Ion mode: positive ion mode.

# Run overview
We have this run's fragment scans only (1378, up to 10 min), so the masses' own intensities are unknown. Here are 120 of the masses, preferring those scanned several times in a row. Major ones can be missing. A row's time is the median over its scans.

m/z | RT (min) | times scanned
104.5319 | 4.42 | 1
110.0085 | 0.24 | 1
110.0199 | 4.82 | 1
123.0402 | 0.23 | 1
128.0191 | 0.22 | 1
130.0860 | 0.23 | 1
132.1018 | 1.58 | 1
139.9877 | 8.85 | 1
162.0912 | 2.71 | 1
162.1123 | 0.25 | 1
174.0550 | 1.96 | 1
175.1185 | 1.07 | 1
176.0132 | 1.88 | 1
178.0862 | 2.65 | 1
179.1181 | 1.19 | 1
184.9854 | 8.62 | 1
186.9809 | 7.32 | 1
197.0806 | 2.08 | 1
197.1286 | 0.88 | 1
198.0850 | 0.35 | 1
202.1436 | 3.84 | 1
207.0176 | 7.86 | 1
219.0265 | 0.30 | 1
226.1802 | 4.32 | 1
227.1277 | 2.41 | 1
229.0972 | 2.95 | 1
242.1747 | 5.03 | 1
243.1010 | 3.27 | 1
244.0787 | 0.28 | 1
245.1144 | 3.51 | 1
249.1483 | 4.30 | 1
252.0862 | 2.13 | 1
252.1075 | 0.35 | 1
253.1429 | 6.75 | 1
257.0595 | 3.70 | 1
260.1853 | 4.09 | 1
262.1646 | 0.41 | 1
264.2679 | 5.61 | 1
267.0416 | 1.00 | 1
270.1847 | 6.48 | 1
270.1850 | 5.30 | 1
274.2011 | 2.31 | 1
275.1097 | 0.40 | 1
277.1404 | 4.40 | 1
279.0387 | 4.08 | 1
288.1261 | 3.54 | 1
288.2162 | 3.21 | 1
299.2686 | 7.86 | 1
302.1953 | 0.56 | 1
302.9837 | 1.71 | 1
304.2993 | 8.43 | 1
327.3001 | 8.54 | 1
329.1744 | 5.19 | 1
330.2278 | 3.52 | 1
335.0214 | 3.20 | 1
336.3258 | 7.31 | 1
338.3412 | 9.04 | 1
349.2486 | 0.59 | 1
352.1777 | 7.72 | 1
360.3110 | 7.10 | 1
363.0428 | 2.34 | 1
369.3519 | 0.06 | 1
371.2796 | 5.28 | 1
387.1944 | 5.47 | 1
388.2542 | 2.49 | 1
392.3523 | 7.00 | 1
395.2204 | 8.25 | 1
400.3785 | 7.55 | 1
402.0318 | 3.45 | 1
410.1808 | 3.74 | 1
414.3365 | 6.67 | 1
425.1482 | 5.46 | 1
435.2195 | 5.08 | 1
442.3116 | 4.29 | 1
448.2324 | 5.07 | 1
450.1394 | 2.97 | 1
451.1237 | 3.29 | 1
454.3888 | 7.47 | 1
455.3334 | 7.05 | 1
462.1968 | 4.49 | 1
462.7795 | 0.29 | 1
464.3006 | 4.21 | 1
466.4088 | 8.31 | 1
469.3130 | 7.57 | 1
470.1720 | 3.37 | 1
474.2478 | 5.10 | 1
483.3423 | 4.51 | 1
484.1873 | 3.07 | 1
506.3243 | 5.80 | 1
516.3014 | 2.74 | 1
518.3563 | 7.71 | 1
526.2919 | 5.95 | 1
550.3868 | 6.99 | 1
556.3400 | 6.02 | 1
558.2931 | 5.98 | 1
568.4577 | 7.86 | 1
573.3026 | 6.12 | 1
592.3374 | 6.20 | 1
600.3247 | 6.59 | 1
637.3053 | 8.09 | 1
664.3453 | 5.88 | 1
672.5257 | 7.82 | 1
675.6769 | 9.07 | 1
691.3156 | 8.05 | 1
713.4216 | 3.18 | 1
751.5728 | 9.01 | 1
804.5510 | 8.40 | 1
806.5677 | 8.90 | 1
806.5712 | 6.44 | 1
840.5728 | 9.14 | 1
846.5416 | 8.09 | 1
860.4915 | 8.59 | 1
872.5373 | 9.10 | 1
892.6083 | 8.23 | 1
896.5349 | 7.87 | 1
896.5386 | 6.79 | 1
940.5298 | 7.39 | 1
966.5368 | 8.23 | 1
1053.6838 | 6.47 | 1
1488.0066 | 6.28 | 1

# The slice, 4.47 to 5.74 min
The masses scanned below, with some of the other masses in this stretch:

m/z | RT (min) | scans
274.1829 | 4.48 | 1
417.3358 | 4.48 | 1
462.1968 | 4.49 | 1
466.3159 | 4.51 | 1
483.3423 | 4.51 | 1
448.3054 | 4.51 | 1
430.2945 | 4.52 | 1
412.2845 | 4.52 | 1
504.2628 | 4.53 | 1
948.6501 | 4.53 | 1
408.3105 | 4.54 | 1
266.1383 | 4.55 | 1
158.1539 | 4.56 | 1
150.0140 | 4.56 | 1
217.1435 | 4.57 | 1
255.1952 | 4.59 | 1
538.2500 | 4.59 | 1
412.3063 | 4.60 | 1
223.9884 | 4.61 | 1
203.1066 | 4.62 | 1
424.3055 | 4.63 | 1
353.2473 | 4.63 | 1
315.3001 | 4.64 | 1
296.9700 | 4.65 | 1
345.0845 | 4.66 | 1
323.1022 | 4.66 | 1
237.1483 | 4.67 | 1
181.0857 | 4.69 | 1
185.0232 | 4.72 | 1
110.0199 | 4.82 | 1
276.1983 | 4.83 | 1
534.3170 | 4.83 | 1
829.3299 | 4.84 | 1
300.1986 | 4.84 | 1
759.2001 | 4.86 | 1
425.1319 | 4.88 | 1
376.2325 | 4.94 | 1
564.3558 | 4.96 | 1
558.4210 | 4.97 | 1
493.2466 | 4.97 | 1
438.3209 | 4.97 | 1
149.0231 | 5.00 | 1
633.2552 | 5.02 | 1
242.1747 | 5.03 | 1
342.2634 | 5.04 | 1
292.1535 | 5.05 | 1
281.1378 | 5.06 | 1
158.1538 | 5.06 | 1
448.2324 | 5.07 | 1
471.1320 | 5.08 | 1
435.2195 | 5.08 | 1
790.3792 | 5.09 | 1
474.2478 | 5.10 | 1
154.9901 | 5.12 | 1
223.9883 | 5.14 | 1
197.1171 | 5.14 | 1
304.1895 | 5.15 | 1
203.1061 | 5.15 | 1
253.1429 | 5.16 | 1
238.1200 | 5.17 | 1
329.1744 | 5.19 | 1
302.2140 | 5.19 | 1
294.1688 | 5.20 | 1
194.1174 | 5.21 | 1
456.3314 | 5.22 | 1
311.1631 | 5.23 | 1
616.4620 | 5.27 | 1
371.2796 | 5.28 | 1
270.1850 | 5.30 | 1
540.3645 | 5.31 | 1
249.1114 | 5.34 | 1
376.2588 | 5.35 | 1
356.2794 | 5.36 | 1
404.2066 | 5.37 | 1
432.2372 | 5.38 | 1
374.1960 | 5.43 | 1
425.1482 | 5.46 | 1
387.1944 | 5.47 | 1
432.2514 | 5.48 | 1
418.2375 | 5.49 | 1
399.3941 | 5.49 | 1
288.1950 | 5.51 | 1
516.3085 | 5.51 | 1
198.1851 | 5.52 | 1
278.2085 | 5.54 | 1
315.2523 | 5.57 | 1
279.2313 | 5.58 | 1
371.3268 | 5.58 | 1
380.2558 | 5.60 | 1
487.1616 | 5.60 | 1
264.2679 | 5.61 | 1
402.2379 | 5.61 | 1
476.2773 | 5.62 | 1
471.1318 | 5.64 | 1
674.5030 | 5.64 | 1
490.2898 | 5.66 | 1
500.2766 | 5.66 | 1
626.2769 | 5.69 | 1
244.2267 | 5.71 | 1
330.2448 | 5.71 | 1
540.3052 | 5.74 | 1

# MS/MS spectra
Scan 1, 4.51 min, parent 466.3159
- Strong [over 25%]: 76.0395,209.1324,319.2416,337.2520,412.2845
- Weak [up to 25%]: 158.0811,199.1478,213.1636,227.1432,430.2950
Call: [M+H]+ of glycocholic acid (C26H43NO6); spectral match. C(NC(=O)CCC(C)C1CCC2C3C(O)CC4CC(O)CCC4(C)C3CC(O)C12C)C(=O)O. (Steroids and steroid derivatives).
Assigned peaks: m/z 430.2950 C26H40NO4+ (loss of 2 H2O); m/z 412.2845 C26H38NO3+ (loss of 3 H2O); m/z 337.2520 C24H33O+; m/z 319.2416 C24H31+; m/z 227.1432 C16H19O+; m/z 213.1636 C16H21+; m/z 209.1324 C16H17+; m/z 199.1478 C15H19+; m/z 158.0811 C7H12NO3+ (piece *C(C)CCC(=O)NCC(=O)O); m/z 76.0395 C2H6NO2+

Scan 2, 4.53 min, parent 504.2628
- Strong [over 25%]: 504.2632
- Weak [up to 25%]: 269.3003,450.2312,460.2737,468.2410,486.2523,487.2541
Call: Mass differences fit H2O to 486.2523, 2 H2O to 468.2410. Candidate ion formulas, none certain: C24H42NO8S+, score 0.84. If right, neutral C24H41NO8S, [M+H]+. If C24H42NO8S+: peaks explained: 486.2523 C24H40NO7S+, 468.2410 C24H38NO6S+, 460.2737 C23H42NO6S+, 450.2312 C24H36NO5S+.

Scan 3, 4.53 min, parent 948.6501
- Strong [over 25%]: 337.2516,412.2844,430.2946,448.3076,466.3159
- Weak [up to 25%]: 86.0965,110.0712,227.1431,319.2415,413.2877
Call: Elutes with scan 1, and the two masses fit one molecule, C26H43NO6, as [M+H]+ there and [2M+NH4]+ here. [2M+NH4]+ of C26H43NO6, probably glycocholic acid, CC(CCC(=O)NCC(=O)O)C1CCC2C3C(O)CC4CC(O)CCC4(C)C3CC(O)C12C. This ion alone may not settle the call. (p = 0.70).
Assigned peaks: m/z 466.3159 C26H44NO6+; m/z 448.3076 C29H40N2O2+•; m/z 430.2946 C26H40NO4+; m/z 412.2844 C26H38NO3+; m/z 337.2516 C24H33O+; m/z 319.2415 C24H31+; m/z 227.1431 C16H19O+; m/z 110.0712 C5H8N3+; m/z 86.0965 C5H12N+

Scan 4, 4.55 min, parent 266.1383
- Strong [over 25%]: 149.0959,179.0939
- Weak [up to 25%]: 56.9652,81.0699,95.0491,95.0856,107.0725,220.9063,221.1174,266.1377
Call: Best ion formula, uncertain: C14H20NO4+. (p = 0.77).
Assigned peaks: m/z 266.1377 C14H20NO4+ (precursor); m/z 221.1174 C13H17O3+ (loss of CH3NO); m/z 179.0939 C10H13NO2+•; m/z 149.0959 C10H13O+; m/z 95.0856 C7H11+; m/z 95.0491 C6H7O+; m/z 81.0699 C6H9+

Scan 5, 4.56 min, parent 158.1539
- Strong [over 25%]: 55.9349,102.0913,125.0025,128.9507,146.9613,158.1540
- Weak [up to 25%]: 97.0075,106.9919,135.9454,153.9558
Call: Likely formula C9H19NO ([M+H]+, ion C9H20NO+). Much of the strong signal is not assigned to this ion.

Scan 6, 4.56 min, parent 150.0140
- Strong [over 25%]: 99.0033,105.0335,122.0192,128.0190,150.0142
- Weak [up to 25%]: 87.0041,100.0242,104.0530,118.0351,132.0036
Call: Mass differences fit H2O to 132.0036, CO to 122.0192.

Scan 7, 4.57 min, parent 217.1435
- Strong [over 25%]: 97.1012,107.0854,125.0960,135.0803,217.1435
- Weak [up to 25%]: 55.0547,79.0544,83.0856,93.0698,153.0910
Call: Tentatively azelaic acid monoethyl ester, CCOC(=O)CCCCCCCC(=O)O (C11H20O4, [M+H]+). (p = 0.54).
Structure candidates for C11H20O4 [M+H]+, most likely first: azelaic acid monoethyl ester, CCOC(=O)CCCCCCCC(=O)O 0.54; Undecanedioic acid, O=C(O)CCCCCCCCCC(=O)O 0.03; something else 0.43
Assigned peaks: m/z 217.1435 C11H21O4+ (precursor); m/z 153.0910 C9H13O2+; m/z 135.0803 C9H11O+; m/z 125.0960 C8H13O+ (loss of C3H8O3); m/z 107.0854 C8H11+; m/z 97.1012 C7H13+; m/z 93.0698 C7H9+; m/z 83.0856 C6H11+; m/z 79.0544 C6H7+; m/z 55.0547 C4H7+

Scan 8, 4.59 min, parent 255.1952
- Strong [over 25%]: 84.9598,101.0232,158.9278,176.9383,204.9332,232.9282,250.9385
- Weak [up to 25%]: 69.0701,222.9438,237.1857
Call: Ion formula C15H27O3+; adduct and structure open. This ion alone may not settle the call. Much of the strong signal is not assigned to this ion.

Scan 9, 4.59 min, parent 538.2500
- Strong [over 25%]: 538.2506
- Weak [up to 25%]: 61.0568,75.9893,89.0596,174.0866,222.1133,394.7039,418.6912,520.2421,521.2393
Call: Best ion formula, uncertain: C30H34F2N3O4+. A better scan would help confirm this. (p = 0.70).
Structure candidates for C30H33F2N3O4 [M+H]+, most likely first: CC(C)(O)c1ccc(CN2CCC(c3ccc4ncc(C5CCC(=O)NC5=O)cc4c3F)C(C)(O)C2)cc1F 0.07; Cc1cccc(C(F)F)c1Oc1ccc(C(C)(C)O)cc1-c1cn(C)c(=O)c2[nH]c(C(=O)NC(C)(C)C)cc12 0.04; something else 0.89
Assigned peaks: m/z 538.2506 C30H34F2N3O4+ (precursor); m/z 520.2421 C30H32F2N3O3+ (loss of H2O); m/z 174.0866 C6H12N3O3+

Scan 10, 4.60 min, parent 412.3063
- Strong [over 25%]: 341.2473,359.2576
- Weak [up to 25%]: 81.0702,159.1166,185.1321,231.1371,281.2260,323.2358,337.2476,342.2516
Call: Tentatively Norcholic acid, CC(CC(=O)O)C1CCC2C3C(O)CC4CC(O)CCC4(C)C3CC(O)C12C (C23H38O5, [M+NH4]+). (p = 0.62). Likely class: Steroids and steroid derivatives.
Structure candidates for C23H38O5 [M+NH4]+, most likely first: Norcholic acid, CC(CC(=O)O)C1CCC2C3C(O)CC4CC(O)CCC4(C)C3CC(O)C12C 0.62; Noravicholic acid, CC(CC(=O)O)C1C(O)CC2C3C(O)CC4CC(O)CCC4(C)C3CCC21C 0.08; CC(CCC(=O)O)C1CCC2C1C(O)CC1C2C(O)CC2CC(O)CCC21C 0.05; CC12CCC(O)CC1CC(O)C1C2CC(O)C2(C)C(CCCC(=O)O)CCC12 0.03; CC(CCC(=O)O)C1CCC2C3C(O)CC4CC(O)CCC4C3CC(O)C12C 0.03; something else 0.19
Assigned peaks: m/z 359.2576 C23H35O3+ (loss of 2 H2O + NH3); m/z 341.2473 C23H33O2+; m/z 323.2358 C23H31O+; m/z 281.2260 C21H29+; m/z 185.1321 C14H17+; m/z 159.1166 C12H15+; m/z 81.0702 C6H9+

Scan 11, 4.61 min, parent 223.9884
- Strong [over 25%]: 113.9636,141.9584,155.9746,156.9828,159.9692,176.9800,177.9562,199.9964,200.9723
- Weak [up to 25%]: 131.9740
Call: Likely inorganic or metal-containing ion. (p = 0.80)

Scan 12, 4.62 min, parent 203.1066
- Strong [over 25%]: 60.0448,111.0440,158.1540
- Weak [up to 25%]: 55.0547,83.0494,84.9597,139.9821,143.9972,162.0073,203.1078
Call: Fragments with one fitting formula: 111.0440 C6H7O2+, 83.0494 C5H7O+, 55.0547 C4H7+.

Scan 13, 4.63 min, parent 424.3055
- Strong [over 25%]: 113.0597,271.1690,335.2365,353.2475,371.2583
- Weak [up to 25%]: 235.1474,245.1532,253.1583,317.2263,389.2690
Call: Tentatively 7-Ketodeoxycholic acid, CC(CCC(=O)O)C1CCC2C3C(=O)CC4CC(O)CCC4(C)C3CC(O)C12C (C24H38O5, [M+NH4]+). (p = 0.66). Likely class: Steroids and steroid derivatives.
Structure candidates for C24H38O5 [M+NH4]+, most likely first: 7-Ketodeoxycholic acid, CC(CCC(=O)O)C1CCC2C3C(=O)CC4CC(O)CCC4(C)C3CC(O)C12C 0.66; something else 0.34
Assigned peaks: m/z 389.2690 C24H37O4+ (loss of H2O + NH3); m/z 371.2583 C24H35O3+ (loss of 2 H2O + NH3); m/z 353.2475 C24H33O2+; m/z 335.2365 C24H31O+; m/z 113.0597 C6H9O2+

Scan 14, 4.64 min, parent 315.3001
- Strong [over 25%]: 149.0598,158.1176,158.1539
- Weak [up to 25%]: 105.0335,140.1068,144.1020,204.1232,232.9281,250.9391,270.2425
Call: Best ion formula, uncertain: C18H39N2O2+. (p = 0.62).
Assigned peaks: m/z 270.2425 C16H32NO2+ (loss of C2H7N); m/z 158.1539 C9H20NO+; m/z 158.1176 C8H16NO2+; m/z 144.1020 C7H14NO2+; m/z 140.1068 C8H14NO+

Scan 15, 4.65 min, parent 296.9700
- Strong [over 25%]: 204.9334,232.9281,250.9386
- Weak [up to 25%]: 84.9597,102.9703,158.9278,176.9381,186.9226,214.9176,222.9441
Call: Likely inorganic or metal-containing ion. (p = 0.80)

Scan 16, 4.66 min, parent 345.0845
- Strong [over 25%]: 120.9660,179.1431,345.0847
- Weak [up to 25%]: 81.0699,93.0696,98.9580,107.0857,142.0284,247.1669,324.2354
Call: Ion formula C18H14N2NaO4+; adduct and structure open. This ion alone may not settle the call.

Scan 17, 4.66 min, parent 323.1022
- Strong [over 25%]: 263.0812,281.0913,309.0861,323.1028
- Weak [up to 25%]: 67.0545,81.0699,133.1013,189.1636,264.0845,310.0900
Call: Tentatively COC(=O)c1cc2c([nH]c3ccccc32)c(-c2ccc(CO)o2)n1 (C18H14N2O4, [M+H]+). (p = 0.62).
Structure candidates for C18H14N2O4 [M+H]+, most likely first: COC(=O)c1cc2c([nH]c3ccccc32)c(-c2ccc(CO)o2)n1 0.62; something else 0.38
Assigned peaks: m/z 323.1028 C18H15N2O4+ (precursor); m/z 309.0861 C17H13N2O4+ (loss of CH2); m/z 281.0913 C16H13N2O3+ (loss of C2H2O); m/z 263.0812 C16H11N2O2+ (loss of C2H4O2); m/z 81.0699 C6H9+

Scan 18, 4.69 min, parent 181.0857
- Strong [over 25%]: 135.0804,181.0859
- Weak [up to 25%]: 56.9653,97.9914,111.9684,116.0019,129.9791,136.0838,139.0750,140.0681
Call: Likely formula C10H12O3 ([M+H]+, ion C10H13O3+). (p = 0.96).
Assigned peaks: m/z 181.0859 C10H13O3+ (precursor); m/z 135.0804 C9H11O+ (loss of CH2O2)

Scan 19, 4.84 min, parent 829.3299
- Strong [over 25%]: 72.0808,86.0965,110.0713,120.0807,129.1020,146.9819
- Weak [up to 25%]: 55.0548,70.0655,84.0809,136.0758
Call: Fragments with one fitting formula: 136.0758 C8H10NO+, 129.1020 C6H13N2O+, 120.0807 C8H10N+, 110.0713 C5H8N3+, 86.0965 C5H12N+, 84.0809 C5H10N+, 72.0808 C4H10N+, 70.0655 C4H8N+, 55.0548 C4H7+. Often a marker: 120.0807 (phenylalanine immonium), 110.0713 (histidine immonium), 86.0965 (leucine or isoleucine immonium); isomers are possible.

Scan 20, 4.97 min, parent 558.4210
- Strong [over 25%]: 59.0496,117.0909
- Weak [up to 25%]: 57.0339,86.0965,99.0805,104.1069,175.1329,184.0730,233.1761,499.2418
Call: Ion formula C27H60NO10+; adduct and structure open. (p = 0.96). Likely class: Organooxygen compounds.
Assigned peaks: m/z 175.1329 C9H19O3+; m/z 117.0909 C6H13O2+; m/z 59.0496 C3H7O+; m/z 57.0339 C3H5O+

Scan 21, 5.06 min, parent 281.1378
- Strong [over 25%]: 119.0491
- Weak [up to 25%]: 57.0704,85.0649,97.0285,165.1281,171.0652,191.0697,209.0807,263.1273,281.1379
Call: Ion formula C15H21O5+; adduct and structure open. (p = 0.97).
Assigned peaks: m/z 281.1379 C15H21O5+ (precursor); m/z 263.1273 C15H19O4+ (loss of H2O); m/z 209.0807 C11H13O4+ (loss of C4H8O); m/z 191.0697 C11H11O3+ (loss of C4H10O2); m/z 171.0652 C8H11O4+; m/z 165.1281 C11H17O+; m/z 119.0491 C8H7O+; m/z 97.0285 C5H5O2+; m/z 85.0649 C5H9O+; m/z 57.0704 C4H9+

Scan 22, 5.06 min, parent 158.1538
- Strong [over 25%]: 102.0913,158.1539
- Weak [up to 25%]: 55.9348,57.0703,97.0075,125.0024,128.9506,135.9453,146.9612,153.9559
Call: Likely formula C9H19NO ([M+H]+, ion C9H20NO+).

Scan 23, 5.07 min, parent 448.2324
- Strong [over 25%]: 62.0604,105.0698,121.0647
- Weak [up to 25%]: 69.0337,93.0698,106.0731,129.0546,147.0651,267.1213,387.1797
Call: Candidate ion formulas, none certain: C24H34NO7+, score 0.85. If C24H34NO7+: peaks explained: 387.1797 C22H27O6+, 147.0651 C6H11O4+, 129.0546 C6H9O3+, 121.0647 C8H9O+, 105.0698 C8H9+, 69.0337 C4H5O+.

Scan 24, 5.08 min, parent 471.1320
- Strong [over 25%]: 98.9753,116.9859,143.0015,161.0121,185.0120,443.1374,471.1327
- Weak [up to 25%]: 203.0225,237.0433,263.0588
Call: Mass differences fit CO to 443.1374.

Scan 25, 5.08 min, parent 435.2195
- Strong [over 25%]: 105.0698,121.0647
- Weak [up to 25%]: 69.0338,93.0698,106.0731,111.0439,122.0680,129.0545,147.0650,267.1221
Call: Fragments with one fitting formula: 129.0545 C6H9O3+, 121.0647 C8H9O+, 105.0698 C8H9+, 69.0338 C4H5O+.

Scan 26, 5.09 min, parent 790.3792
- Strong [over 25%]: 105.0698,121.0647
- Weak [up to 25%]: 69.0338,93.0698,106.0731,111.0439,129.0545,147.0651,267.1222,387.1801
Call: Likely formula C22H26O6 ([2M+NH4]+, ion C44H56NO12+). This ion alone may not settle the call. (p = 0.80).
Assigned peaks: m/z 387.1801 C22H27O6+; m/z 267.1222 C14H19O5+; m/z 147.0651 C6H11O4+; m/z 129.0545 C6H9O3+; m/z 121.0647 C8H9O+; m/z 105.0698 C8H9+; m/z 69.0338 C4H5O+

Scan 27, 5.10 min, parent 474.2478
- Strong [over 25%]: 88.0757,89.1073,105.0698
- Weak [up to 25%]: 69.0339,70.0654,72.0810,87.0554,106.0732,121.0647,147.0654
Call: Fragments with one fitting formula: 121.0647 C8H9O+, 105.0698 C8H9+, 89.1073 C4H13N2+, 88.0757 C4H10NO+, 72.0810 C4H10N+, 70.0654 C4H8N+.

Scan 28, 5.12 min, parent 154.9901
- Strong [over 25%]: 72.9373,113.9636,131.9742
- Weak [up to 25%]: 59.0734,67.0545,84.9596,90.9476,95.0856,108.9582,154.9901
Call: Likely inorganic or metal-containing ion. (p = 0.80)

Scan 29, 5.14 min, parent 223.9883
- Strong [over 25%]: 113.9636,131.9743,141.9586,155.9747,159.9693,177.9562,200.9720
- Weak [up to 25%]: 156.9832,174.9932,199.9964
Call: Likely inorganic or metal-containing ion. (p = 0.80)

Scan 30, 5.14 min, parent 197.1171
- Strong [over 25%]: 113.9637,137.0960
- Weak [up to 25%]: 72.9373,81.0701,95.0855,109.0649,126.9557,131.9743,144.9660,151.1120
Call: Likely formula C11H16O3 ([M+H]+, ion C11H17O3+). (p = 0.78).
Structure candidates for C11H16O3 [M+H]+, most likely first: (2,6,6-trimethyl-3-oxocyclohexen-1-yl) acetate, CC(=O)OC1=C(C)C(=O)CCC1(C)C 0.06; 3-(4-methyl-5-propylfuran-2-yl)propanoic acid, CCCc1oc(CCC(=O)O)cc1C 0.05; (4,6,6-trimethyl-2-oxocyclohex-3-en-1-yl) acetate, CC(=O)OC1C(=O)C=C(C)CC1(C)C 0.05; something else 0.84
Assigned peaks: m/z 151.1120 C10H15O+ (loss of CH2O2); m/z 137.0960 C9H13O+ (loss of C2H4O2)

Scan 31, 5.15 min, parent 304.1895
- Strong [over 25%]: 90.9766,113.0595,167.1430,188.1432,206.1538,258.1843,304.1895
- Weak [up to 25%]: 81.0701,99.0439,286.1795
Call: Ion formula C18H26NO3+; adduct and structure open. (p = 0.98).
Assigned peaks: m/z 304.1895 C18H26NO3+ (precursor); m/z 286.1795 C18H24NO2+ (loss of H2O); m/z 258.1843 C17H24NO+ (loss of CH2O2); m/z 206.1538 C13H20NO+ (loss of C5H6O2); m/z 188.1432 C13H18N+; m/z 167.1430 C11H19O+; m/z 113.0595 C6H9O2+; m/z 99.0439 C5H7O2+; m/z 81.0701 C6H9+

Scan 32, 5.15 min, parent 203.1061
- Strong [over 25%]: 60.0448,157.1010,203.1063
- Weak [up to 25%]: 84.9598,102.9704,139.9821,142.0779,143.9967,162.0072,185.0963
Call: Best ion formula, uncertain: C13H15O2+. The call may need more than this one scan.

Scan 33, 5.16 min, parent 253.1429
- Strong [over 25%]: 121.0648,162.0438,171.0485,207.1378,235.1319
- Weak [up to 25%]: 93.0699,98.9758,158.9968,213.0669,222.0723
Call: Best ion formula, uncertain: C14H21O4+. (p = 0.80).
Assigned peaks: m/z 235.1319 C14H19O3+ (loss of H2O); m/z 207.1378 C13H19O2+ (loss of CH2O2); m/z 121.0648 C8H9O+; m/z 93.0699 C7H9+

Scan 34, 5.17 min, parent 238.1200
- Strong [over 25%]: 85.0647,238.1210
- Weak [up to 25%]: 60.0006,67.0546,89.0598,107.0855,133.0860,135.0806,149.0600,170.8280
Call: Fragments with one fitting formula: 135.0806 C9H11O+, 133.0860 C6H13O3+, 107.0855 C8H11+, 89.0598 C4H9O2+, 85.0647 C5H9O+, 67.0546 C5H7+. Often a marker: 133.0860 (polyethylene glycol unit), 89.0598 (polyethylene glycol unit); isomers are possible. Candidate ion formulas, none certain: C9H21NO4P+, score 0.27.

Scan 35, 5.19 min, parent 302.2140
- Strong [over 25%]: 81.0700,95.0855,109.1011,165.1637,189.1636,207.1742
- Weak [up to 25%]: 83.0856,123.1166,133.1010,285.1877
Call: Best ion formula, uncertain: C16H32NO2S+. (p = 0.81).
Assigned peaks: m/z 285.1877 C16H29O2S+ (loss of NH3); m/z 207.1742 C14H23O+; m/z 189.1636 C14H21+; m/z 165.1637 C12H21+; m/z 133.1010 C10H13+; m/z 123.1166 C9H15+; m/z 109.1011 C8H13+; m/z 95.0855 C7H11+; m/z 83.0856 C6H11+; m/z 81.0700 C6H9+

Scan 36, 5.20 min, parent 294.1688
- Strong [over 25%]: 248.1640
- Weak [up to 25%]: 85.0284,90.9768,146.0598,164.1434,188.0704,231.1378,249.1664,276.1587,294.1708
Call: Best ion formula, uncertain: C16H24NO4+. (p = 0.59).
Assigned peaks: m/z 294.1708 C16H24NO4+ (precursor); m/z 276.1587 C16H22NO3+ (loss of H2O); m/z 248.1640 C15H22NO2+ (loss of CH2O2); m/z 231.1378 C15H19O2+ (loss of CH5NO2); m/z 164.1434 C11H18N+; m/z 146.0598 C9H8NO+; m/z 85.0284 C4H5O2+

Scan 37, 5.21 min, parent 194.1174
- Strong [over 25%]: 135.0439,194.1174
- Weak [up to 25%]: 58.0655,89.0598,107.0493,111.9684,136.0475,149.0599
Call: Tentatively (4-carboxyphenyl)methyl-trimethylazanium, C[N+](C)(C)Cc1ccc(C(=O)O)cc1 (C11H16NO2, [M]+). (p = 0.58).
Structure candidates for C11H16NO2 [M]+, most likely first: (4-carboxyphenyl)methyl-trimethylazanium, C[N+](C)(C)Cc1ccc(C(=O)O)cc1 0.58; (3-carboxyphenyl)methyl-trimethylazanium, C[N+](C)(C)Cc1cccc(C(=O)O)c1 0.06; something else 0.36
Assigned peaks: m/z 194.1174 C11H16NO2+ (precursor); m/z 135.0439 C8H7O2+ (loss of C3H9N); m/z 58.0655 C3H8N+

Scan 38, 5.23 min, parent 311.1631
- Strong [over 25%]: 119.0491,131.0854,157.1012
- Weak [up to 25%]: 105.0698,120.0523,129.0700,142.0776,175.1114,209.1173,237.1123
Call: Best ion formula, uncertain: C20H23O3+. A better scan would help confirm this. (p = 0.77).
Assigned peaks: m/z 209.1173 C12H17O3+; m/z 175.1114 C12H15O+; m/z 157.1012 C12H13+; m/z 142.0776 C11H10+•; m/z 131.0854 C10H11+; m/z 119.0491 C8H7O+; m/z 105.0698 C8H9+

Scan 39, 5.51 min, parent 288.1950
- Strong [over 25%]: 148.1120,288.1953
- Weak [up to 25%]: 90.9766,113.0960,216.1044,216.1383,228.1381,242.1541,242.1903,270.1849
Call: Precursor ion composition C18H26NO2+; no structure assigned.
Assigned peaks: m/z 288.1953 C18H26NO2+ (precursor); m/z 270.1849 C18H24NO+ (loss of H2O); m/z 242.1903 C17H24N+ (loss of CH2O2); m/z 242.1541 C16H20NO+ (loss of C2H6O); m/z 228.1381 C15H18NO+ (loss of C3H8O); m/z 216.1383 C14H18NO+ (loss of C4H8O); m/z 148.1120 C10H14N+; m/z 113.0960 C7H13O+

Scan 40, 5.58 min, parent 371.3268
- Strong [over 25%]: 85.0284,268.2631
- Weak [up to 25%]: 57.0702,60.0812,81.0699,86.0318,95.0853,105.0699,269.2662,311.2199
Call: Ion formula C21H43N2O3+; adduct and structure open. (p = 1.00). Likely class: Carboxylic acids and derivatives.
Assigned peaks: m/z 268.2631 C17H34NO+; m/z 85.0284 C4H5O2+

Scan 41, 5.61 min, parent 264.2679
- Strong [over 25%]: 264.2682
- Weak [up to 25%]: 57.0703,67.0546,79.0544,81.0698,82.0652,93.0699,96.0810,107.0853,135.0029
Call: Best ion formula, uncertain: C18H34N+. (p = 0.76).
Assigned peaks: m/z 264.2682 C18H34N+ (precursor); m/z 107.0853 C8H11+; m/z 96.0810 C6H10N+; m/z 93.0699 C7H9+; m/z 82.0652 C5H8N+; m/z 81.0698 C6H9+; m/z 79.0544 C6H7+; m/z 67.0546 C5H7+; m/z 57.0703 C4H9+

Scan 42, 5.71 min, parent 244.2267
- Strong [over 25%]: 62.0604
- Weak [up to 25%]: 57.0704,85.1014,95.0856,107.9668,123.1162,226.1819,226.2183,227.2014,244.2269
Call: Putatively N-lauroylethanolamine (C14H29NO2, [M+H]+): CCCCCCCCCCCC(=O)NCCO In shorthand, NAE 12:0. The spectrum does not place double bonds or branches. Class: Organonitrogen compounds.
Assigned peaks: m/z 244.2269 C14H30NO2+ (precursor); m/z 227.2014 C14H27O2+ (loss of NH3); m/z 95.0856 C7H11+; m/z 62.0604 C2H8NO+; m/z 57.0704 C4H9+

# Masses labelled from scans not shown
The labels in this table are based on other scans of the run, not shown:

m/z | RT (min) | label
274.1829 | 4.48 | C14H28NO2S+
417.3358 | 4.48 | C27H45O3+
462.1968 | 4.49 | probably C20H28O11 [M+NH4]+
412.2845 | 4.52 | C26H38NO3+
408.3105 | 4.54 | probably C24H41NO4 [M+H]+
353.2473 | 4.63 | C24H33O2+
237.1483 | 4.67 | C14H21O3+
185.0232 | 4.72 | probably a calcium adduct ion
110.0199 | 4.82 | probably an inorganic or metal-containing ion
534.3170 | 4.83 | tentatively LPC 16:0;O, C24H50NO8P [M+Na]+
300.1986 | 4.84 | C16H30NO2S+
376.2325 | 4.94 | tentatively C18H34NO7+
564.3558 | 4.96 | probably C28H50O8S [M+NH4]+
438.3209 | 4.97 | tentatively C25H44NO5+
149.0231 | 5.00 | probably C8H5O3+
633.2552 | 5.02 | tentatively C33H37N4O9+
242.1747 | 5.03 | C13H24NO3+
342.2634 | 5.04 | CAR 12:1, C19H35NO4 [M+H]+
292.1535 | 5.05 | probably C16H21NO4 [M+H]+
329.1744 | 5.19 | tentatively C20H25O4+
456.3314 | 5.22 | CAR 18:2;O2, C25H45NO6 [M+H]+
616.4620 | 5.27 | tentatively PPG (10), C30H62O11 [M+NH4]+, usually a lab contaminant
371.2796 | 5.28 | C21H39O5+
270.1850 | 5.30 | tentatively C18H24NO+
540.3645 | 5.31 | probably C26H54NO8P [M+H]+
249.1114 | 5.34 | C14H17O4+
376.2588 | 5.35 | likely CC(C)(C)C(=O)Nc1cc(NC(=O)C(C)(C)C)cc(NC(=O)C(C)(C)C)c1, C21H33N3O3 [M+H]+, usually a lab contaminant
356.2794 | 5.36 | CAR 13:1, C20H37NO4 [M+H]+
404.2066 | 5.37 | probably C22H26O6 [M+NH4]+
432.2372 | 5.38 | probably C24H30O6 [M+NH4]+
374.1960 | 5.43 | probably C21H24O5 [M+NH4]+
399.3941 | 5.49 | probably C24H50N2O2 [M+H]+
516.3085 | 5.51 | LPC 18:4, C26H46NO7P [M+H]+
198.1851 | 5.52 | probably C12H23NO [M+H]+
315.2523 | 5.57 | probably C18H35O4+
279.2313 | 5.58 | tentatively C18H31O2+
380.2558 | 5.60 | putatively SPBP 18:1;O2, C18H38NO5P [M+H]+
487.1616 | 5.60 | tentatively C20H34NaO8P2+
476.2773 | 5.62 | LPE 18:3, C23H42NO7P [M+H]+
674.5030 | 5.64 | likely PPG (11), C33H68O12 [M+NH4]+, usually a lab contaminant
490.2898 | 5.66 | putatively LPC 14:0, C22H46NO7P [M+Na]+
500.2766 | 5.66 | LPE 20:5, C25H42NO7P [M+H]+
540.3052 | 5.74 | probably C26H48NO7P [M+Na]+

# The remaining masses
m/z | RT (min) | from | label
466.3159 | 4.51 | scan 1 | putatively glycocholic acid, C26H43NO6 [M+H]+
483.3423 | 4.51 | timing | probably [M+NH4]+ of the molecule that gives 466.3159 (putatively glycocholic acid)
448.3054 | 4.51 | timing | probably [M+H-H2O]+ of the molecule that gives 466.3159 (putatively glycocholic acid)
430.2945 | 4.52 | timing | probably [M+H-2H2O]+ of the molecule that gives 466.3159 (putatively glycocholic acid)
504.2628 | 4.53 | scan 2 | unknown
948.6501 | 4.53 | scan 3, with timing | probably [2M+NH4]+ of the molecule that gives 466.3159 (putatively glycocholic acid)
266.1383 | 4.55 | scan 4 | tentatively C14H20NO4+
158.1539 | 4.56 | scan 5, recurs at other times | probably C9H19NO [M+H]+ (the spectrum may be mixed) (perhaps background, or a peak's tail)
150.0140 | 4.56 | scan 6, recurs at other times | unknown (perhaps background, or a peak's tail)
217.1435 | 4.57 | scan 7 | tentatively azelaic acid monoethyl ester, C11H20O4 [M+H]+
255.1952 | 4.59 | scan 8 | probably C15H27O3+ (the spectrum may be mixed)
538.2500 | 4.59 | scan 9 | tentatively C30H34F2N3O4+
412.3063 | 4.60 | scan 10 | tentatively Norcholic acid, C23H38O5 [M+NH4]+
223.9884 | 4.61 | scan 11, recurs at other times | probably an inorganic or metal-containing ion (perhaps background, or a peak's tail)
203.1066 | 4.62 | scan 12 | unknown
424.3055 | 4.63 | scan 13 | tentatively 7-Ketodeoxycholic acid, C24H38O5 [M+NH4]+
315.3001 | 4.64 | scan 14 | tentatively C18H39N2O2+
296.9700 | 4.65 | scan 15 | probably an inorganic or metal-containing ion
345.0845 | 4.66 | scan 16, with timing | probably [M+Na]+ of the molecule that gives 323.1022 (C18H14N2O4)
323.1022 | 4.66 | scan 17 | tentatively COC(=O)c1cc2c([nH]c3ccccc32)c(-c2ccc(CO)o2)n1, C18H14N2O4 [M+H]+
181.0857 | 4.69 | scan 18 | probably C10H12O3 [M+H]+
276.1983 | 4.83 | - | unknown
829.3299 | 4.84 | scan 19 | unknown
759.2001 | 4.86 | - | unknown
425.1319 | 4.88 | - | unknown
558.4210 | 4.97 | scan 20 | C27H60NO10+
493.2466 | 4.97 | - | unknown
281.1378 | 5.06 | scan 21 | C15H21O5+
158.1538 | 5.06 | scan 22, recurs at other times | probably C9H19NO [M+H]+ (perhaps background, or a peak's tail)
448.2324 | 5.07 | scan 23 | unknown
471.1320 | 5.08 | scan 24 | unknown
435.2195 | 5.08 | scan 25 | unknown
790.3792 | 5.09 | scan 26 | probably C22H26O6 [2M+NH4]+
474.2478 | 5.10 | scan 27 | unknown
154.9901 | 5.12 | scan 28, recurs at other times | probably an inorganic or metal-containing ion (perhaps background, or a peak's tail)
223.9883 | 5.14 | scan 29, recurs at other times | probably an inorganic or metal-containing ion (perhaps background, or a peak's tail)
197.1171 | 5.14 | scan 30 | probably C11H16O3 [M+H]+
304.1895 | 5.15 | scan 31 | C18H26NO3+
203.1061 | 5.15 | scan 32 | tentatively C13H15O2+
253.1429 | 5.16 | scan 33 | tentatively C14H21O4+
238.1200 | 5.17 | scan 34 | unknown
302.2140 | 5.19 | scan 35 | tentatively C16H32NO2S+
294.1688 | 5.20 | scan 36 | tentatively C16H24NO4+
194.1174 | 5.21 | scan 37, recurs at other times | tentatively (4-carboxyphenyl)methyl-trimethylazanium, C11H16NO2 [M]+, usually a lab contaminant (perhaps background, or a peak's tail)
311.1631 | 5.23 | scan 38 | tentatively C20H23O3+
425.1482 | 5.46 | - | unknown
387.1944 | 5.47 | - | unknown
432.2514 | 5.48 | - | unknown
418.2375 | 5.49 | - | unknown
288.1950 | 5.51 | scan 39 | C18H26NO2+
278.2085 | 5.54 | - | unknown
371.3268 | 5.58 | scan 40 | C21H43N2O3+
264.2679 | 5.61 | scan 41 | tentatively C18H34N+
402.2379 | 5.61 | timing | probably [M+Na]+ of the molecule that gives 380.2558 (putatively SPBP 18:1;O2)
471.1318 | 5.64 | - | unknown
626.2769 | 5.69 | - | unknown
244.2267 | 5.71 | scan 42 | putatively N-lauroylethanolamine or an isomer, C14H29NO2 [M+H]+
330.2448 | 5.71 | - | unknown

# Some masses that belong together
- At 4.51 min, 5 masses probably come from one molecule, putatively glycocholic acid (C26H43NO6): 466.3159 [M+H]+, 483.3423 [M+NH4]+, 448.3054 [M+H-H2O]+, 430.2945 [M+H-2H2O]+ and 948.6501 [2M+NH4]+.
- At 4.66 min, 2 masses probably come from one molecule, tentatively COC(=O)c1cc2c([nH]c3ccccc32)c(-c2ccc(CO)o2)n1 (C18H14N2O4): 323.1022 [M+H]+ and 345.0845 [M+Na]+.
- At 5.60 min, 2 masses probably come from one molecule, putatively SPBP 18:1;O2 (C18H38NO5P): 380.2558 [M+H]+ and 402.2379 [M+Na]+.